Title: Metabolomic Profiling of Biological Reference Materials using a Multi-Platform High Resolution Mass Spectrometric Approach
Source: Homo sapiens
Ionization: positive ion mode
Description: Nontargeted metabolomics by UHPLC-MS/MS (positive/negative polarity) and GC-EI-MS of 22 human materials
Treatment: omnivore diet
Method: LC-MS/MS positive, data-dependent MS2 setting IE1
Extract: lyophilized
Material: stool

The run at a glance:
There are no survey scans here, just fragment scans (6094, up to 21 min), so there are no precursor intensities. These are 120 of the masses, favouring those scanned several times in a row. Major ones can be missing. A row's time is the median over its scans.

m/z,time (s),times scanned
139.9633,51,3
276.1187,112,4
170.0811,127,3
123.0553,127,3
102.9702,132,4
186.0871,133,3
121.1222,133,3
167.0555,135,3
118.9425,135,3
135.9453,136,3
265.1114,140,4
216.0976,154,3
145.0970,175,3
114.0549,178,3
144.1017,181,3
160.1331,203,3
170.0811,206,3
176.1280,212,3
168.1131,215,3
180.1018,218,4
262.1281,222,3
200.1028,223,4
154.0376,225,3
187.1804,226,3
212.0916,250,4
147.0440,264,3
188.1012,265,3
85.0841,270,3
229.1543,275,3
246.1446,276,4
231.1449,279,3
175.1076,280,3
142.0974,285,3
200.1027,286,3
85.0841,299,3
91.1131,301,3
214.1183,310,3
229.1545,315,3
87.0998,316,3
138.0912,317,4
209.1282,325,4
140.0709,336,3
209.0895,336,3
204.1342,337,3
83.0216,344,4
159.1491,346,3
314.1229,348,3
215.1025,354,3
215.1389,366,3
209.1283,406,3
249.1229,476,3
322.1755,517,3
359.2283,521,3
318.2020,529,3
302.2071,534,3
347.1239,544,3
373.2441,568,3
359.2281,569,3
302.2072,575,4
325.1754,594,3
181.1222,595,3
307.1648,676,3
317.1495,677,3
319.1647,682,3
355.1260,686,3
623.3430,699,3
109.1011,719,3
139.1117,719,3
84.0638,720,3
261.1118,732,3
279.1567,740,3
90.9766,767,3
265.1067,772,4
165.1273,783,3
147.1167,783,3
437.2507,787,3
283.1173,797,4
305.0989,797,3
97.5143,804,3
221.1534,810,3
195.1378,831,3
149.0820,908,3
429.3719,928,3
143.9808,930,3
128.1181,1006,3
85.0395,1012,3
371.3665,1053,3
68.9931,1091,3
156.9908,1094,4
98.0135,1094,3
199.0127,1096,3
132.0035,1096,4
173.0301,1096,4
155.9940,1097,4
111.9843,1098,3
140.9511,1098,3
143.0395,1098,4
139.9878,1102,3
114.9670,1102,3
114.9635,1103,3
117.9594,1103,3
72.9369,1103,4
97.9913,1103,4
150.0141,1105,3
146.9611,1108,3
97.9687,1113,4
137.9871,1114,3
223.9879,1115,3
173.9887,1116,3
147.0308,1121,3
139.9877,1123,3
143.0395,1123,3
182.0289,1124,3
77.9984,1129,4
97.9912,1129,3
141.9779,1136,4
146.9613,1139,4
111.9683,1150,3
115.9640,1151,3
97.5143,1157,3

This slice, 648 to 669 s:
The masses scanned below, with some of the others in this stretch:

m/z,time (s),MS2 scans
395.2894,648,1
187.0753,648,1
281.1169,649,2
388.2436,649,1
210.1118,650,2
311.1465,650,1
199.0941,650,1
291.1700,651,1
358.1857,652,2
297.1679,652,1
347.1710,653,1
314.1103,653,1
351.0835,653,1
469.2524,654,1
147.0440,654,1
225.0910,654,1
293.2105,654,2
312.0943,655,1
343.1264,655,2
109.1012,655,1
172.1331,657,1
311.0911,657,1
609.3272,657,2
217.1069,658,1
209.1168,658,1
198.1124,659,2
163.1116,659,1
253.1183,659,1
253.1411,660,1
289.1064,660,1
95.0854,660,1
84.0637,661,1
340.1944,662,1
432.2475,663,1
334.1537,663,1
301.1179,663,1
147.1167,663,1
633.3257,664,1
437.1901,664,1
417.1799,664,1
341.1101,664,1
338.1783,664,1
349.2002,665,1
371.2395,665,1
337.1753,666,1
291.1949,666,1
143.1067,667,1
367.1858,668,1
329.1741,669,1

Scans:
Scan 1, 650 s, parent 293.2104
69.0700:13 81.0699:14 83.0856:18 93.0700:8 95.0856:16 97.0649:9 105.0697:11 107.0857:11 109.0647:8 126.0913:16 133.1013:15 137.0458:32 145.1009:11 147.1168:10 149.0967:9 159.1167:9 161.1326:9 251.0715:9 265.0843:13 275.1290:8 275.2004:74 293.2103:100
The ion is C18H29O3+.
Peaks:
- 293.2103: C18H29O3+ precursor
- 275.2004: C18H27O2+ (loss of H2O)
- 161.1326: C12H17+
- 159.1167: C12H15+
- 149.0967: C10H13O+
- 147.1168: C11H15+
- 145.1009: C11H13+
- 133.1013: C10H13+
- 109.0647: C7H9O+
- 107.0857: C8H11+
- 105.0697: C8H9+
- 97.0649: C6H9O+
- 95.0856: C7H11+
- 93.0700: C7H9+
- 83.0856: C6H11+
- 81.0699: C6H9+
- 69.0700: C5H9+

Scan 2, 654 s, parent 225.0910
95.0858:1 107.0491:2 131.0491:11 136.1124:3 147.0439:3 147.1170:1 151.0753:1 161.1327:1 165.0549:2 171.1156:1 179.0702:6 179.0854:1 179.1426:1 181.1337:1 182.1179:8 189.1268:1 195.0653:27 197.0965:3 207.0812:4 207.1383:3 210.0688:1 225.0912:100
Best ion formula, uncertain: C15H13O2+. This spectrum alone may not be enough to confirm it.

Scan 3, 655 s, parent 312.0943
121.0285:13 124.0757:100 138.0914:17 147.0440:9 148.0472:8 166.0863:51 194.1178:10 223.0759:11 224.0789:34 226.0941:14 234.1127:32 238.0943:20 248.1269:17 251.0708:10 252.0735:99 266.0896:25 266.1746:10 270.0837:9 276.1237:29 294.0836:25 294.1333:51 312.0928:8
The ion is C18H15O5+. What was isolated is the M+1 isotope of that ion.

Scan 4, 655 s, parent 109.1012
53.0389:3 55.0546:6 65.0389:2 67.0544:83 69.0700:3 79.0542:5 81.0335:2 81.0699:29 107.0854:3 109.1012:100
The ion is C8H13+.
Peaks:
- 109.1012: C8H13+ precursor
- 81.0699: C6H9+ (loss of C2H4)
- 79.0542: C6H7+ (loss of C2H6)
- 67.0544: C5H7+ (loss of C3H6)
- 55.0546: C4H7+ (loss of C4H6)

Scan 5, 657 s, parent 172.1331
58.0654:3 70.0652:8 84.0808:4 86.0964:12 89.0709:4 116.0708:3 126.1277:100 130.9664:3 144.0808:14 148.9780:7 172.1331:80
C9H18NO2+; most likely C9H17NO2 as [M+H]+. No structure assigned.
Possible structures for C9H17NO2 [M+H]+ (probability):
- 0.07 2-(cyclopropylamino)-4-methylpentanoic acid, CC(C)CC(NC1CC1)C(=O)O
- 0.07 4-methyl-2-(prop-2-enylamino)pentanoic acid, C=CCNC(CC(C)C)C(=O)O
- 0.06 3-methyl-2-(prop-2-enylamino)pentanoic acid, C=CCNC(C(=O)O)C(C)CC
- 0.05 2-(cyclopropylamino)-3-methylpentanoic acid, CCC(C)C(NC1CC1)C(=O)O
- 0.75 not listed
Peaks:
- 172.1331: C9H18NO2+ precursor
- 126.1277: C8H16N+ (loss of CH2O2)
- 86.0964: C5H12N+ (loss of C4H6O2)
- 70.0652: C4H8N+

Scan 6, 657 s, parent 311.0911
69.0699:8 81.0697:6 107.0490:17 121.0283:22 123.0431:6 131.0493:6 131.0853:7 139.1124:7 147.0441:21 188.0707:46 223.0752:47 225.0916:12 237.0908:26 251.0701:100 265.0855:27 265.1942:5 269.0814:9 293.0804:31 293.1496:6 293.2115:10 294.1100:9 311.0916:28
C18H15O5+; most likely C18H14O5 as [M+H]+. No structure assigned.
Peaks:
- 311.0916: C18H15O5+ precursor
- 293.0804: C18H13O4+ (loss of H2O)
- 269.0814: C16H13O4+ (loss of C2H2O)
- 265.0855: C17H13O3+ (loss of CH2O2)
- 251.0701: C16H11O3+ (loss of C2H4O2)
- 237.0908: C16H13O2+ (loss of C2H2O3)
- 225.0916: C15H13O2+ (loss of C3H2O3)
- 223.0752: C15H11O2+ (loss of C3H4O3)
- 147.0441: C9H7O2+
- 131.0853: C10H11+
- 131.0493: C9H7O+
- 123.0431: C7H7O2+
- 121.0283: C7H5O2+
- 107.0490: C7H7O+
- 81.0697: C6H9+

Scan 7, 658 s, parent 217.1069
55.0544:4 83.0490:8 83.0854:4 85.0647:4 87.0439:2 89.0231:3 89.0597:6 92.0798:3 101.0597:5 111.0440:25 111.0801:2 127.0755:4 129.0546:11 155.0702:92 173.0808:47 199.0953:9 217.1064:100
The ion is C10H17O5+.
Peaks:
- 217.1064: C10H17O5+ precursor
- 173.0808: C8H13O4+ (loss of C2H4O)
- 155.0702: C8H11O3+ (loss of C2H6O2)
- 129.0546: C6H9O3+ (loss of C4H8O2)
- 111.0440: C6H7O2+
- 101.0597: C5H9O2+
- 89.0597: C4H9O2+
- 85.0647: C5H9O+
- 83.0490: C5H7O+
- 55.0544: C4H7+

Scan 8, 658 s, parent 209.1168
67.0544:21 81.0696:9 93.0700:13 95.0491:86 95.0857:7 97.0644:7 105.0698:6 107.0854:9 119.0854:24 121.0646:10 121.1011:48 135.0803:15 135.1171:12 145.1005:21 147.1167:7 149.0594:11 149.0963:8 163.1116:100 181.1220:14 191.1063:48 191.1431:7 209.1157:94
The ion is C12H17O3+.
Peaks:
- 209.1157: C12H17O3+ precursor
- 191.1063: C12H15O2+ (loss of H2O)
- 181.1220: C11H17O2+ (loss of CO)
- 163.1116: C11H15O+ (loss of CH2O2)
- 149.0963: C10H13O+ (loss of C2H4O2)
- 149.0594: C9H9O2+ (loss of C3H8O)
- 147.1167: C11H15+ (loss of CH2O3)
- 145.1005: C11H13+ (loss of CH2O2 + H2O)
- 135.1171: C10H15+ (loss of C2H2O3)
- 135.0803: C9H11O+ (loss of C3H6O2)
- 121.1011: C9H13+ (loss of C3H4O3)
- 121.0646: C8H9O+ (loss of C4H8O2)
- 119.0854: C9H11+ (loss of C3H6O3)
- 107.0854: C8H11+
- 105.0698: C8H9+
- 97.0644: C6H9O+
- 95.0857: C7H11+
- 95.0491: C6H7O+
- 93.0700: C7H9+
- 81.0696: C6H9+
- 67.0544: C5H7+

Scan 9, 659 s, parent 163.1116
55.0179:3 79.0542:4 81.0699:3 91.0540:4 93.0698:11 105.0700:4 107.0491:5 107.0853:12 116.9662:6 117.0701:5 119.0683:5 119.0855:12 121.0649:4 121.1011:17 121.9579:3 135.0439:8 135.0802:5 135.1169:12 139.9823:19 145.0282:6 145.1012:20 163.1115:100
The ion is C11H15O+.
Peaks:
- 163.1115: C11H15O+ precursor
- 145.1012: C11H13+ (loss of H2O)
- 135.1169: C10H15+ (loss of CO)
- 135.0802: C9H11O+ (loss of C2H4)
- 121.1011: C9H13+ (loss of C2H2O)
- 121.0649: C8H9O+ (loss of C3H6)
- 119.0855: C9H11+ (loss of C2H4O)
- 117.0701: C9H9+ (loss of C2H6O)
- 107.0853: C8H11+ (loss of C3H4O)
- 107.0491: C7H7O+ (loss of C4H8)
- 105.0700: C8H9+ (loss of C3H6O)
- 93.0698: C7H9+ (loss of C4H6O)
- 91.0540: C7H7+ (loss of C4H8O)
- 81.0699: C6H9+ (loss of C5H6O)
- 79.0542: C6H7+ (loss of C5H8O)
- 55.0179: C3H3O+

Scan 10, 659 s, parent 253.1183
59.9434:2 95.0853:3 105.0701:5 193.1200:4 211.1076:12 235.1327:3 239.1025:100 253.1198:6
C12H17N2O4+; most likely C12H16N2O4 as [M+H]+. No structure assigned.
Peaks:
- 253.1198: C12H17N2O4+ precursor
- 239.1025: C11H15N2O4+ (loss of CH2)
- 211.1076: C10H15N2O3+ (loss of C2H2O)
- 105.0701: C8H9+

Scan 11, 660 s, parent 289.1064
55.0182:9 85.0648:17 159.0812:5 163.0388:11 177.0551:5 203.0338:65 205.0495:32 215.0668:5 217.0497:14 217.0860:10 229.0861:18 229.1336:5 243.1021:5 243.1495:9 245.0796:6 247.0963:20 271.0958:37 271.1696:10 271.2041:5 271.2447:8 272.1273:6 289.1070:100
The ion is C16H17O5+.
Peaks:
- 289.1070: C16H17O5+ precursor
- 271.0958: C16H15O4+ (loss of H2O)
- 247.0963: C14H15O4+ (loss of C2H2O)
- 243.1021: C15H15O3+ (loss of CH2O2)
- 229.0861: C14H13O3+ (loss of C2H4O2)
- 217.0860: C13H13O3+ (loss of C3H4O2)
- 217.0497: C12H9O4+ (loss of C4H8O)
- 205.0495: C11H9O4+ (loss of C5H8O)
- 203.0338: C11H7O4+ (loss of C5H10O)
- 177.0551: C10H9O3+
- 163.0388: C9H7O3+
- 159.0812: C11H11O+
- 85.0648: C5H9O+
- 55.0182: C3H3O+

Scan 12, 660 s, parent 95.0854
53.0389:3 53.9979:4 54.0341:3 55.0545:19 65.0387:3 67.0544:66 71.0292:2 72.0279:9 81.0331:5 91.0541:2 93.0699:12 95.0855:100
The ion is C7H11+.
Peaks:
- 95.0855: C7H11+ precursor
- 67.0544: C5H7+ (loss of C2H4)
- 65.0387: C5H5+ (loss of C2H6)
- 55.0545: C4H7+ (loss of C3H4)
- 53.0389: C4H5+ (loss of C3H6)

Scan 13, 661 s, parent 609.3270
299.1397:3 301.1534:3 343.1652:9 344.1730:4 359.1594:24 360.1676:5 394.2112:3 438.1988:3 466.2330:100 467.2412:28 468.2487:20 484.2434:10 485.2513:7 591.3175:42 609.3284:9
C33H45N4O7+; most likely C33H44N4O7 as [M+H]+. No structure assigned.
Peaks:
- 609.3284: C33H45N4O7+ precursor
- 591.3175: C33H43N4O6+ (loss of H2O)
- 484.2434: C26H34N3O6+
- 468.2487: C26H34N3O5+
- 466.2330: C26H32N3O5+
- 359.1594: C19H23N2O5+
- 343.1652: C19H23N2O4+

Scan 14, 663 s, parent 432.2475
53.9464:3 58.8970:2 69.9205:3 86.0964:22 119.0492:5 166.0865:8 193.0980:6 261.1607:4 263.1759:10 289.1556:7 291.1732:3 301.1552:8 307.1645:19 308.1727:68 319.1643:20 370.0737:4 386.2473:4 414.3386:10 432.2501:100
Fragments with one fitting formula: 166.0865 C9H12NO2+, 86.0964 C5H12N+.

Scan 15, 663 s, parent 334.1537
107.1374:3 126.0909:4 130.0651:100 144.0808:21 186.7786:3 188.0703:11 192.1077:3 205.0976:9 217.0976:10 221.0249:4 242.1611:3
C20H19N3O2, [M+H]+, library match (level 2). SMILES O=C(O)C(Cc1c[nH]c2ccccc12)NCc1c[nH]c2ccccc12 Regioisomers cannot be ruled out by MS2.
Peaks:
- 217.0976: C12H13N2O2+
- 205.0976: C11H13N2O2+
- 188.0703: C11H10NO2+
- 144.0808: C10H10N+
- 130.0651: C9H8N+ indolylmethyl (quinolinium)

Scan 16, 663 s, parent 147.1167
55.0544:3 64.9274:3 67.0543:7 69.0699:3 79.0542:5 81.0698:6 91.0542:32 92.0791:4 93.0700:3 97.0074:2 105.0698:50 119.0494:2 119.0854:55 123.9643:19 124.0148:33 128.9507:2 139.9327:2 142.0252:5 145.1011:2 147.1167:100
The ion is C11H15+. Possibly formed in the source.
Peaks:
- 147.1167: C11H15+ precursor
- 119.0854: C9H11+ (loss of C2H4)
- 105.0698: C8H9+ (loss of C3H6)
- 93.0700: C7H9+ (loss of C4H6)
- 91.0542: C7H7+ (loss of C4H8)
- 81.0698: C6H9+ (loss of C5H6)
- 79.0542: C6H7+ (loss of C5H8)
- 69.0699: C5H9+ (loss of C6H6)
- 67.0543: C5H7+ (loss of C6H8)
- 55.0544: C4H7+ (loss of C7H8)

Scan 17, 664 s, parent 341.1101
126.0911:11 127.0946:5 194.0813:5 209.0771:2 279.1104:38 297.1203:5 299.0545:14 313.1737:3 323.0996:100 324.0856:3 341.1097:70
Losses from the precursor: H2O to 323.0996. Ranked ion formulas (unconfirmed): C16H18N2NaO5+ 0.76; C13H22KN2O6+ 0.13; C12H22ClN2O7+ 0.10. If right, neutral C16H18N2O5, [M+Na]+. If C16H18N2NaO5+: fragment formulas: 323.0996 C16H16N2NaO4+, 297.1203 C15H18N2NaO3+, 279.1104 C15H16N2NaO2+, 194.0813 C10H12NO3+, 126.0911 C7H12NO+.

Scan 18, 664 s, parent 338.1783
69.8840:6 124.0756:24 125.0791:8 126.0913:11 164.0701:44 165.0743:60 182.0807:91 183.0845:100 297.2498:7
Fragments with one fitting formula: 126.0913 C7H12NO+, 124.0756 C7H10NO+.

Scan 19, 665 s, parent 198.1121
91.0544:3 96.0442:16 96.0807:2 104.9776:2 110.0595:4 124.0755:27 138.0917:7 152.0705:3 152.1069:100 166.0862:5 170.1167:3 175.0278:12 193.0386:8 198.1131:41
Best ion formula, uncertain: C10H16NO3+.
Peaks:
- 198.1131: C10H16NO3+ precursor
- 166.0862: C9H12NO2+ (loss of CH4O)
- 152.1069: C9H14NO+ (loss of CH2O2)
- 138.0917: C8H12NO+ (loss of C2H4O2)
- 124.0755: C7H10NO+ (loss of C3H6O2)
- 96.0442: C5H6NO+

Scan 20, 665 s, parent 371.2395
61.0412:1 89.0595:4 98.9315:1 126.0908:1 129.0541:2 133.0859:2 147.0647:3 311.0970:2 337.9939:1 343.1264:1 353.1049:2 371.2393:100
Fragments with one fitting formula: 133.0859 C6H13O3+, 89.0595 C4H9O2+.

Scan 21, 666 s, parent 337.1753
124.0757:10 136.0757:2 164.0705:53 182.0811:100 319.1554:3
The ion is C17H25N2O5+. This ion alone may not settle the call.
Peaks:
- 182.0811: C9H12NO3+
- 164.0705: C9H10NO2+
- 124.0757: C7H10NO+

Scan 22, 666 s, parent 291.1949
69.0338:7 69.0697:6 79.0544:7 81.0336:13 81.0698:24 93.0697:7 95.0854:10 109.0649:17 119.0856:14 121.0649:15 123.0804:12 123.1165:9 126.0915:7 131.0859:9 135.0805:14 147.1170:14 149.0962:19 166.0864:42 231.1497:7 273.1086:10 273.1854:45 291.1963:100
The ion is C18H27O3+.
Peaks:
- 291.1963: C18H27O3+ precursor
- 273.1854: C18H25O2+ (loss of H2O)
- 149.0962: C10H13O+
- 147.1170: C11H15+
- 135.0805: C9H11O+
- 131.0859: C10H11+
- 123.1165: C9H15+
- 123.0804: C8H11O+
- 121.0649: C8H9O+
- 119.0856: C9H11+
- 109.0649: C7H9O+
- 95.0854: C7H11+
- 93.0697: C7H9+
- 81.0698: C6H9+
- 81.0336: C5H5O+
- 79.0544: C6H7+
- 69.0697: C5H9+
- 69.0338: C4H5O+

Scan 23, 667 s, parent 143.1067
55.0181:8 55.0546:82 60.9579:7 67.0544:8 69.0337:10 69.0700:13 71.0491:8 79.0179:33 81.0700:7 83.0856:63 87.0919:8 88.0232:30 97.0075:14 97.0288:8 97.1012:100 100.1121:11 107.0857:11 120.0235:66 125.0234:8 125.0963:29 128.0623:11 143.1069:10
C8H15O2+; most likely C8H14O2 as [M+H]+. No structure assigned. Likely class: Lactones.
Possible structures for C8H14O2 [M+H]+ (probability):
- 0.19 CCCC1CCCC(=O)O1
- 0.11 Cyclohexylacetic acid, O=C(O)CC1CCCCC1
- 0.05 gamma-Octanolactone, CCCCC1CCC(=O)O1
- 0.05 4,7-dimethyloxepan-2-one, CC1CCC(C)OC(=O)C1
- 0.60 not listed
Peaks:
- 143.1069: C8H15O2+ precursor
- 125.0963: C8H13O+ (loss of H2O)
- 107.0857: C8H11+ (loss of 2 H2O)
- 97.1012: C7H13+ (loss of CH2O2)
- 83.0856: C6H11+ (loss of C2H4O2)
- 81.0700: C6H9+ (loss of C2H6O2)
- 71.0491: C4H7O+ (loss of C4H8O)
- 69.0700: C5H9+ (loss of C3H6O2)
- 69.0337: C4H5O+ (loss of C4H10O)
- 67.0544: C5H7+ (loss of C3H8O2)
- 55.0546: C4H7+ (loss of C4H8O2)
- 55.0181: C3H3O+ (loss of C5H12O)

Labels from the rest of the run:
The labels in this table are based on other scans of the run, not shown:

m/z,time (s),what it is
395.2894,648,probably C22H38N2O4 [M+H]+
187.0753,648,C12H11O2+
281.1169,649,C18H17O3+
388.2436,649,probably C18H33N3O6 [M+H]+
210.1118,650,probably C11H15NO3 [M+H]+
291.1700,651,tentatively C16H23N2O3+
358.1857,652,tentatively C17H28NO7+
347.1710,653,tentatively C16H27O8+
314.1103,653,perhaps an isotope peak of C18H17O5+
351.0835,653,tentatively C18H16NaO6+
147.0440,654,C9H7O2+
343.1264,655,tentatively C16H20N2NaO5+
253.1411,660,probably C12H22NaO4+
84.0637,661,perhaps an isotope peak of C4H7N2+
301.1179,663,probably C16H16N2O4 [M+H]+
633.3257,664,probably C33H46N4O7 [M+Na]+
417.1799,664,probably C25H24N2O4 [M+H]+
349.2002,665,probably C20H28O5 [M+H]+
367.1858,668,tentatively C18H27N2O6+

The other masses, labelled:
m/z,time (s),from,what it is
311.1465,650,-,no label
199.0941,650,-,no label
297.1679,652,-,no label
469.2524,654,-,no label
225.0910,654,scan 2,tentatively C15H13O2+
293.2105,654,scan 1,C18H29O3+
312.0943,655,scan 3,perhaps an isotope peak of C18H15O5+
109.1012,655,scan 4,C8H13+
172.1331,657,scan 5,probably C9H17NO2 [M+H]+
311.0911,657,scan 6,probably C18H14O5 [M+H]+
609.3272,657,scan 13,probably C33H44N4O7 [M+H]+
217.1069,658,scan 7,C10H17O5+
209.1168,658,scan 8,C12H17O3+
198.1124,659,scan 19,tentatively C10H16NO3+
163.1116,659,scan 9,C11H15O+
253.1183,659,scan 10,probably C12H16N2O4 [M+H]+
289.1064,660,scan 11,C16H17O5+
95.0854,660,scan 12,C7H11+
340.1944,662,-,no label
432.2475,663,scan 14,no label
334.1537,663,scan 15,"putatively O=C(O)C(Cc1c[nH]c2ccccc12)NCc1c[nH]c2ccccc12, C20H19N3O2 [M+H]+"
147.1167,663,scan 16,C11H15+
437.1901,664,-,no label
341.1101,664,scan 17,no label
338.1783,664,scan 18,no label
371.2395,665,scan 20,no label
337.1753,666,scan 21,probably C17H25N2O5+
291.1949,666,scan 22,C18H27O3+
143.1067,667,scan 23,probably C8H14O2 [M+H]+
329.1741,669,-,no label